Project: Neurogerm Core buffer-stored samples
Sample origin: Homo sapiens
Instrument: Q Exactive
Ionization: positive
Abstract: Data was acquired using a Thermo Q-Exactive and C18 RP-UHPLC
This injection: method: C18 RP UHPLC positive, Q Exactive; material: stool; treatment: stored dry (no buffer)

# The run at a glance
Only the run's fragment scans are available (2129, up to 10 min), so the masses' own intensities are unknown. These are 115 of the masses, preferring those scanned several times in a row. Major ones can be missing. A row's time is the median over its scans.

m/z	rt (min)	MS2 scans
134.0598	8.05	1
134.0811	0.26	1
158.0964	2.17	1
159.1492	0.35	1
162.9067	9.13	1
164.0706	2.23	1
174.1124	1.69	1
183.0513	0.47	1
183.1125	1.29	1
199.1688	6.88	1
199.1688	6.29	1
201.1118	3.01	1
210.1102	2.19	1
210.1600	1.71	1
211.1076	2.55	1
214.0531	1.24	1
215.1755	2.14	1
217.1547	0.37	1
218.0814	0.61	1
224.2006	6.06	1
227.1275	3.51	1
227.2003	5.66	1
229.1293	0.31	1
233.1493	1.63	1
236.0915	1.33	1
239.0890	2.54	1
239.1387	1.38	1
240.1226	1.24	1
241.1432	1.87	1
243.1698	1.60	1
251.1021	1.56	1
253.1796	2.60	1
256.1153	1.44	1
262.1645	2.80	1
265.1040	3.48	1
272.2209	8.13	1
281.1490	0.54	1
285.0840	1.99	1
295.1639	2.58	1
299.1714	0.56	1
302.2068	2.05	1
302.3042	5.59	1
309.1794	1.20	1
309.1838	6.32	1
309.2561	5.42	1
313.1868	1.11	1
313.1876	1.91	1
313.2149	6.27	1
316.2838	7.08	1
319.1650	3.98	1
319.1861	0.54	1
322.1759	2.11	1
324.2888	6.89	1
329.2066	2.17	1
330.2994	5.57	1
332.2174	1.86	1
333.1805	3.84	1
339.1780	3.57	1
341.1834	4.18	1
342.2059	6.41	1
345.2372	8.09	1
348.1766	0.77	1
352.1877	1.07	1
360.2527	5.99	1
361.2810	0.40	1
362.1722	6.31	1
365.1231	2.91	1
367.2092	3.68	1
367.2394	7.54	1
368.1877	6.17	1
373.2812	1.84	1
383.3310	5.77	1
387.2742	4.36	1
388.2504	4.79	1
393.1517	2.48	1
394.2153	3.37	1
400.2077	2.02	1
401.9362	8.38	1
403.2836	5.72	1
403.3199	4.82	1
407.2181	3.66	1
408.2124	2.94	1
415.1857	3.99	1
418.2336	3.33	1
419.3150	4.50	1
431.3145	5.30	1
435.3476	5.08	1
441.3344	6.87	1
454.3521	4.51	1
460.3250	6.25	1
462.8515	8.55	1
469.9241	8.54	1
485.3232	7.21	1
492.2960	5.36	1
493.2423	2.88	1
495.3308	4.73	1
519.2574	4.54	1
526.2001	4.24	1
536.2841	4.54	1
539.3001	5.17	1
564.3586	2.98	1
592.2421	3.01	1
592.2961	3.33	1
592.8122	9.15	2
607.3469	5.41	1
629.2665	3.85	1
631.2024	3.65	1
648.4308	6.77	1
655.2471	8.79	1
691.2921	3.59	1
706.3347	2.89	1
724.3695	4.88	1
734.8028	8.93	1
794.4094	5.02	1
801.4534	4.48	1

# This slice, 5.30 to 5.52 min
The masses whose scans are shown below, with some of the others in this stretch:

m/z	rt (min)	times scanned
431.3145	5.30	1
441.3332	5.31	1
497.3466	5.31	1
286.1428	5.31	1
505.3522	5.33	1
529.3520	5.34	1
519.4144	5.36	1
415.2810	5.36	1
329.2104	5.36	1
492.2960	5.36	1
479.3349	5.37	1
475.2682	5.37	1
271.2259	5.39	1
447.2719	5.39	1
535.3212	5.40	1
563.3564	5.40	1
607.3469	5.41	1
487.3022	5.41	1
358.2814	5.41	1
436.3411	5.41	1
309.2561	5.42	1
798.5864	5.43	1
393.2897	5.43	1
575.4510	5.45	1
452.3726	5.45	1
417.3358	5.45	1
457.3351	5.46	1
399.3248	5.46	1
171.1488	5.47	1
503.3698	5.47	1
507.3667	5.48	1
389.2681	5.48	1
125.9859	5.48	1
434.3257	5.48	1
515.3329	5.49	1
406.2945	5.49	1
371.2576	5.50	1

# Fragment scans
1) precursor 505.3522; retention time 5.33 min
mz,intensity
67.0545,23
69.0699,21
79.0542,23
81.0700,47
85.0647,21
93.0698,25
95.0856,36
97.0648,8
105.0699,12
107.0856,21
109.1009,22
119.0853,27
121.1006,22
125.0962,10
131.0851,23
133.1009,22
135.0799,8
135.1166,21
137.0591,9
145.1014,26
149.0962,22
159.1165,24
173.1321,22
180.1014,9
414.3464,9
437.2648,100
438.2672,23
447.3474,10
Ion formula C30H49O6+; adduct and structure open. Estimated probability 1.00.

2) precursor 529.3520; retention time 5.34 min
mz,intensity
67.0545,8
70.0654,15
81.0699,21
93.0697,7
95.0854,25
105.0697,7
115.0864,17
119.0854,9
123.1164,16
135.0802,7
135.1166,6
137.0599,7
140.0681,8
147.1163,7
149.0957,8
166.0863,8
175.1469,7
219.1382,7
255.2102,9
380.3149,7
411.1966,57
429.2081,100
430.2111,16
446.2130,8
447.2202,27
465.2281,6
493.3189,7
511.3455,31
Low-mass fragments fit 123.1164 C9H15+, 115.0864 C5H11N2O+, 95.0854 C7H11+, 81.0699 C6H9+, 70.0654 C4H8N+. Commonly read as 70.0654 (proline immonium), though other structures fit.

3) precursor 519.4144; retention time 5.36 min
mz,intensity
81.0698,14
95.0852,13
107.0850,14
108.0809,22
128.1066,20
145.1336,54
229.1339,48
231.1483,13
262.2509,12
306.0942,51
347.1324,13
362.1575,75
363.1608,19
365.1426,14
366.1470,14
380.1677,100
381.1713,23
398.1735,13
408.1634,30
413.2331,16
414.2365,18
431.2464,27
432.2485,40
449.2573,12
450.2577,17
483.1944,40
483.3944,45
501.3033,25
Neutral losses: 2 H2O to 483.3944. Ion formula C31H55N2O4+; adduct and structure open. A better scan would help confirm this.

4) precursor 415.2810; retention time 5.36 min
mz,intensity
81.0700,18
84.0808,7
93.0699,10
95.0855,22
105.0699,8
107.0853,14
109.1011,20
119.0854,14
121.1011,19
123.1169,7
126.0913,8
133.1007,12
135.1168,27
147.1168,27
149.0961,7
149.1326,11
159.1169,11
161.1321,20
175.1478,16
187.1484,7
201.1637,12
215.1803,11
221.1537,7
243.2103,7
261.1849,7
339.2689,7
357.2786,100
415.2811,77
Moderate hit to ChenoDeoxyCholic acid, CC(CCC(=O)O)C1CCC2C3C(O)CC4CC(O)CCC4(C)C3CCC12C; C24H40O4 as [M+Na]+. The formula is firmer than the structure. The isomer CC(CCC(=O)O)C1CCC2C3CCC4C(O)C(O)CCC4(C)C3CCC12C fits about as well.

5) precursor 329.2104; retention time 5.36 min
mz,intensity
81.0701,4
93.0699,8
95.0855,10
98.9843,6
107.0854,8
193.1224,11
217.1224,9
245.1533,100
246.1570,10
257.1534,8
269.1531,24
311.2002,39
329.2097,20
Ion formula C21H29O3+; adduct and structure open. Estimated probability 1.00.

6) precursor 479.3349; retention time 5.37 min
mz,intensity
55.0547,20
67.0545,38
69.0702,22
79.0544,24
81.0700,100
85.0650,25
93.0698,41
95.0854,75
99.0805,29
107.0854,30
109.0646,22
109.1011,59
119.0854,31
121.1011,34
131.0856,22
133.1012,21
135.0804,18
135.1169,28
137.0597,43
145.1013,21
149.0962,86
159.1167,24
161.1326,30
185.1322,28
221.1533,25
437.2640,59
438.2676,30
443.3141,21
Ion C28H47O6+, likely [M+H]+ of C28H46O6; structure open. Estimated probability 0.82.

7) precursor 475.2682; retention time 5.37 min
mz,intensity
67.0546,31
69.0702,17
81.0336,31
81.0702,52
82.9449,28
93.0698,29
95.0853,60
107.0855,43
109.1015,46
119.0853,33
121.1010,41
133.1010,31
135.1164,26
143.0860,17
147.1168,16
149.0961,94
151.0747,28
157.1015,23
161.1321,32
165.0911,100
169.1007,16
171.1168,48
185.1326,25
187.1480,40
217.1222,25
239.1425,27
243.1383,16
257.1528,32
Best ion formula, uncertain: C27H39O7+. Estimated probability 0.62.

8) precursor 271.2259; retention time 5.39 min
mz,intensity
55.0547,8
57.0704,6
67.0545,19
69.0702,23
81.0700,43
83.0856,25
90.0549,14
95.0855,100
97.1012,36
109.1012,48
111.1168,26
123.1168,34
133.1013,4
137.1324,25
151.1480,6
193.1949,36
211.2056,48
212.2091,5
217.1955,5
Ion formula C16H31O3+; adduct and structure open. Estimated probability 1.00.

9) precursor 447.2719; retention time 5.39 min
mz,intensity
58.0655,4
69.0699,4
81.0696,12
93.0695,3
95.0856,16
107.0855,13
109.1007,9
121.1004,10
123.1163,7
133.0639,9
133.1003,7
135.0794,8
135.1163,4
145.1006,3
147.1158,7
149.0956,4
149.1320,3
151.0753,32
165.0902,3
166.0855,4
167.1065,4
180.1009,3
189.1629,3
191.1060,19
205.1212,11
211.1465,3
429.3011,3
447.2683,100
Low-mass fragments fit 121.1004 C9H13+, 109.1007 C8H13+, 107.0855 C8H11+, 95.0856 C7H11+, 81.0696 C6H9+.

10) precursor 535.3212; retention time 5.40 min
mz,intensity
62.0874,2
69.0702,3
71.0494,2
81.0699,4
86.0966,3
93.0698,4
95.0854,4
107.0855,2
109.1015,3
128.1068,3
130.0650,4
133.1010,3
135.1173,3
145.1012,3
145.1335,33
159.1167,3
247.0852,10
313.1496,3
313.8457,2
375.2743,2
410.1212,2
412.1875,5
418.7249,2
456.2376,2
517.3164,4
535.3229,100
Low-mass fragments fit 145.1335 C7H17N2O+, 130.0650 C9H8N+, 95.0854 C7H11+, 93.0698 C7H9+, 81.0699 C6H9+. Candidate ion formulas, none certain: C25H47N2O10+, score 0.15.

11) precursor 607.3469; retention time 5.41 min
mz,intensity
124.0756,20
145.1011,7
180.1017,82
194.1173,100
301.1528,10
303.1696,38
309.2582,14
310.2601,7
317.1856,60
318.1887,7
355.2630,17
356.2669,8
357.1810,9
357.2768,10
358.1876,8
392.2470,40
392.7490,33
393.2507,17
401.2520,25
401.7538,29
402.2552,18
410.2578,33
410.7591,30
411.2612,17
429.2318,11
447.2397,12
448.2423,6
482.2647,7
Best ion formula, uncertain: C34H47N4O6+. Estimated probability 0.58. Class: Tetrapyrroles and derivatives.

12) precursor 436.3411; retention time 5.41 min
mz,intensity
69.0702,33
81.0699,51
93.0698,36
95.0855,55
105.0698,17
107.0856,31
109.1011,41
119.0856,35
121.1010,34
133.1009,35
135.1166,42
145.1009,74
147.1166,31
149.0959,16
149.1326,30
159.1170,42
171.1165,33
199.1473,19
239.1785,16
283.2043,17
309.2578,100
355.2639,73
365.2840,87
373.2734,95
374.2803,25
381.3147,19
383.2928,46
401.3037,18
Level 3: related to the [M+NH4]+ ion of 12-Ketolithocholic acid, CC(CCC(=O)O)C1CCC2C3CCC4CC(O)CCC4(C)C3CC(=O)C12C, with +C2H4 (+28.0313 Da). Formula C26H42O4, [M+NH4]+. The scaffold is a hypothesis.

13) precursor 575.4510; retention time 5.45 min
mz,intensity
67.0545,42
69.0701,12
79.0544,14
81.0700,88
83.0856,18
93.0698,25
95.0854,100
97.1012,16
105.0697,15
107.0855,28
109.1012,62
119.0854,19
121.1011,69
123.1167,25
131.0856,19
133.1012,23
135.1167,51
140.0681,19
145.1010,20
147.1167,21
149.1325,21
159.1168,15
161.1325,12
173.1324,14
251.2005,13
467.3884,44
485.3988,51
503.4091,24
Ion C32H63O8+, likely [M+H]+ of C32H62O8; structure open. Estimated probability 0.92.

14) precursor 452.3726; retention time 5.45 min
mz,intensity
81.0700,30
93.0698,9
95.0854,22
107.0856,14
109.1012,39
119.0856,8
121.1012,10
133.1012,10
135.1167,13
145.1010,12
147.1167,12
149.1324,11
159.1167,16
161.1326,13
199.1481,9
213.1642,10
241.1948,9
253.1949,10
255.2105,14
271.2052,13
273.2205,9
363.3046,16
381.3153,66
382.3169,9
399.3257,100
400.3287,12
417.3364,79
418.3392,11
Neutral losses: H2O + NH3 to 417.3364. Ion C27H50NO4+, likely [M+NH4]+ of C27H46O4; structure open. Estimated probability 0.96. Class: Steroids and steroid derivatives.
Possible structures for C27H46O4 [M+NH4]+ (probability): 3alpha,7alpha,12alpha-trihydroxy-5beta-cholestan-26-al, CC(C=O)CCCC(C)C1CCC2C3C(O)CC4CC(O)CCC4(C)C3CC(O)C12C 0.12; 5-Cholestene-3beta,7alpha,12alpha,25-tetrol, CC(CCCC(C)(C)O)C1CCC2C3C(O)C=C4CC(O)CCC4(C)C3CC(O)C12C 0.04; CC(CCC(O)C(C)(C)O)C1CCC2C3C(O)CC4CC(=O)CCC4(C)C3CCC12C 0.03; not listed 0.81

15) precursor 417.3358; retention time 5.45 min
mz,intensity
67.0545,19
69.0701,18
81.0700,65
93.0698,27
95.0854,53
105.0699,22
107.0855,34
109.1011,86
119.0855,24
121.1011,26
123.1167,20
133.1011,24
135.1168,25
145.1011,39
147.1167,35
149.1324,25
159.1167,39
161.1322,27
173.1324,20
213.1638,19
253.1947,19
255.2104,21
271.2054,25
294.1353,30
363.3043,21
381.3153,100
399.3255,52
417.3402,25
Comes out with scan 14, and the two masses fit one molecule, C27H46O4, as [M+NH4]+ there and [M+H-H2O]+ here. That would make the ion C27H45O3+.

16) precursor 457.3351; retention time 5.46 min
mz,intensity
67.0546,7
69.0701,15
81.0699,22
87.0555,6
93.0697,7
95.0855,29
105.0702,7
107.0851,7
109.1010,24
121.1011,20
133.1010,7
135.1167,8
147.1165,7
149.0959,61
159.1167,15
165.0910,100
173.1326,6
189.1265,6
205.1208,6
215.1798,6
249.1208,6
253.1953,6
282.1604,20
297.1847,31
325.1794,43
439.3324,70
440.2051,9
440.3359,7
Low-mass fragments fit 121.1011 C9H13+, 109.1010 C8H13+, 95.0855 C7H11+, 81.0699 C6H9+, 69.0701 C5H9+.

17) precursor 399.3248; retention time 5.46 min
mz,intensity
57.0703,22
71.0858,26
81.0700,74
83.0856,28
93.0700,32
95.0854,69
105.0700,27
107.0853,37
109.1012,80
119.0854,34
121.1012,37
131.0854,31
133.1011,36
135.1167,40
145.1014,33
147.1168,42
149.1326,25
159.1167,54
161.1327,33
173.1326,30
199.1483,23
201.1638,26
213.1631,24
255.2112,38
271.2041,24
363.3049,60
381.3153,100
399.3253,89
Elutes with scan 14, and together they fit one molecule, C27H46O4, as [M+NH4]+ there and [M+H-2H2O]+ here. So this ion is probably C27H43O2+.

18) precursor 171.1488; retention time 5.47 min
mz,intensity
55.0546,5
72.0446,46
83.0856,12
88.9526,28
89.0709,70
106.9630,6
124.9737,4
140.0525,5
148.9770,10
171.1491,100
[M+H]+ of C9H18N2O; best candidate, uncertain: 3-Cyclohexyl-1,1-dimethylurea, CN(C)C(=O)NC1CCCCC1. Estimated probability 0.54.
Possible structures for C9H18N2O [M+H]+ (probability): 3-Cyclohexyl-1,1-dimethylurea, CN(C)C(=O)NC1CCCCC1 0.54; not listed 0.46

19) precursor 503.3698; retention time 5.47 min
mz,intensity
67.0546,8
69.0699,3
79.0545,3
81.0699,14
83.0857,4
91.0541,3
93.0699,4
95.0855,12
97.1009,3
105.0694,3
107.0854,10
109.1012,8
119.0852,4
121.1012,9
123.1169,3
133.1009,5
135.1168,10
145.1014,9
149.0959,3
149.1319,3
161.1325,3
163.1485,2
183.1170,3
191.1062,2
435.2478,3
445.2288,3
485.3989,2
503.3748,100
Low-mass fragments fit 135.1168 C10H15+, 121.1012 C9H13+, 107.0854 C8H11+, 95.0855 C7H11+, 81.0699 C6H9+. Candidate ion formulas, none certain: C26H51N2O7+, score 0.11.

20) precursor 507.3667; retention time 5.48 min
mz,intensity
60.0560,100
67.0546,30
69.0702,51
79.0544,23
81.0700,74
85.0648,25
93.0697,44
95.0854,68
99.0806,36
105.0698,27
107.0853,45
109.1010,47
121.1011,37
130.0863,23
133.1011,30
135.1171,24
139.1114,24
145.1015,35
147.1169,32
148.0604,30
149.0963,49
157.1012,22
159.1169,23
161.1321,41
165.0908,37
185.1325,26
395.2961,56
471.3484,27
Ion C30H51O6+, likely [M+H]+ of C30H50O6; structure open. Estimated probability 0.70.

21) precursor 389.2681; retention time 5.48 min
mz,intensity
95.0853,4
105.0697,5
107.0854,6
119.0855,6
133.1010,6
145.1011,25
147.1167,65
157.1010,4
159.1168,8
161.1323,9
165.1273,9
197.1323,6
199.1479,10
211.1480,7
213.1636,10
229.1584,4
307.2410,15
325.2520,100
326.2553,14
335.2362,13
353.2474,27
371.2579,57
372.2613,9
Ion formula C24H37O4+; adduct and structure open. Estimated probability 1.00.

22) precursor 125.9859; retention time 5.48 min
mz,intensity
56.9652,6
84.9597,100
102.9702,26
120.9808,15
Probably not a sample metabolite as such: calcium adduct ion, CaC3H4NO2+. Estimated probability 0.65.

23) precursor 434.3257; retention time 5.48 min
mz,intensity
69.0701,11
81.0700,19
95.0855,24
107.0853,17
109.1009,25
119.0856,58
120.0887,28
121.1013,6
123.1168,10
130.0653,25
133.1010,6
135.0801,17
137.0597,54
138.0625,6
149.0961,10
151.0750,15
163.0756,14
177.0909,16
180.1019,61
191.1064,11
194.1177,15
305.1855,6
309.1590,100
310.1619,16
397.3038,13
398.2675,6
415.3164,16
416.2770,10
Best ion formula, uncertain: C26H44NO4+. Estimated probability 0.55.

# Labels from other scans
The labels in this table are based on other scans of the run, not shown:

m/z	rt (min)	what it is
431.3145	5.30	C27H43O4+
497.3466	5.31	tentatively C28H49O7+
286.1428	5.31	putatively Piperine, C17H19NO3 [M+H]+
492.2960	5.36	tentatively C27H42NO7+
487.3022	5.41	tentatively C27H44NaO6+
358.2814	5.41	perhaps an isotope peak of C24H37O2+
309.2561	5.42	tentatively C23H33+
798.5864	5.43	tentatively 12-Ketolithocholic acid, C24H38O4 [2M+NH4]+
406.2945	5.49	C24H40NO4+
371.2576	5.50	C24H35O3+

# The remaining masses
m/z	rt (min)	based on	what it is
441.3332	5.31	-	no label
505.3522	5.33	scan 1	C30H49O6+
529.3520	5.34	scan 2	no label
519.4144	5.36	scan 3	probably C31H55N2O4+
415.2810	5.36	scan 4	tentatively ChenoDeoxyCholic acid or an isomer, C24H40O4 [M+Na]+
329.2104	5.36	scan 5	C21H29O3+
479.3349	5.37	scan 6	probably C28H46O6 [M+H]+
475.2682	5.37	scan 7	tentatively C27H39O7+
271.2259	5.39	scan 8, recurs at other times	C16H31O3+ (perhaps background, or a peak's tail)
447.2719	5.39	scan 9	no label
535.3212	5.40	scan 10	no label
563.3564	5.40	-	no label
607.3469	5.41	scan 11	tentatively C34H47N4O6+
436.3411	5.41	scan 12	probably C26H42O4 [M+NH4]+
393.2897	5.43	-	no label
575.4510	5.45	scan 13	probably C32H62O8 [M+H]+
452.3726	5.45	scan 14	probably C27H46O4 [M+NH4]+
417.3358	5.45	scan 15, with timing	probably [M+H-H2O]+ of the molecule that gives 452.3726 (C27H46O4)
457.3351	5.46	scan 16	no label
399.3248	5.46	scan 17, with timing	probably [M+H-2H2O]+ of the molecule that gives 452.3726 (C27H46O4)
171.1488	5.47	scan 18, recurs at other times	tentatively 3-Cyclohexyl-1,1-dimethylurea, C9H18N2O [M+H]+ (perhaps background, or a peak's tail)
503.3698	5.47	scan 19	no label
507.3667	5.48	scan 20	probably C30H50O6 [M+H]+
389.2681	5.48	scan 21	C24H37O4+
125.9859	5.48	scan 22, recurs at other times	probably a calcium adduct ion (perhaps background, or a peak's tail)
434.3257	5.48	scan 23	tentatively C26H44NO4+
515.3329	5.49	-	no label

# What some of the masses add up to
- At 5.45 min, 3 masses probably come from one molecule, C27H46O4: 452.3726 [M+NH4]+, 417.3358 [M+H-H2O]+ and 399.3248 [M+H-2H2O]+.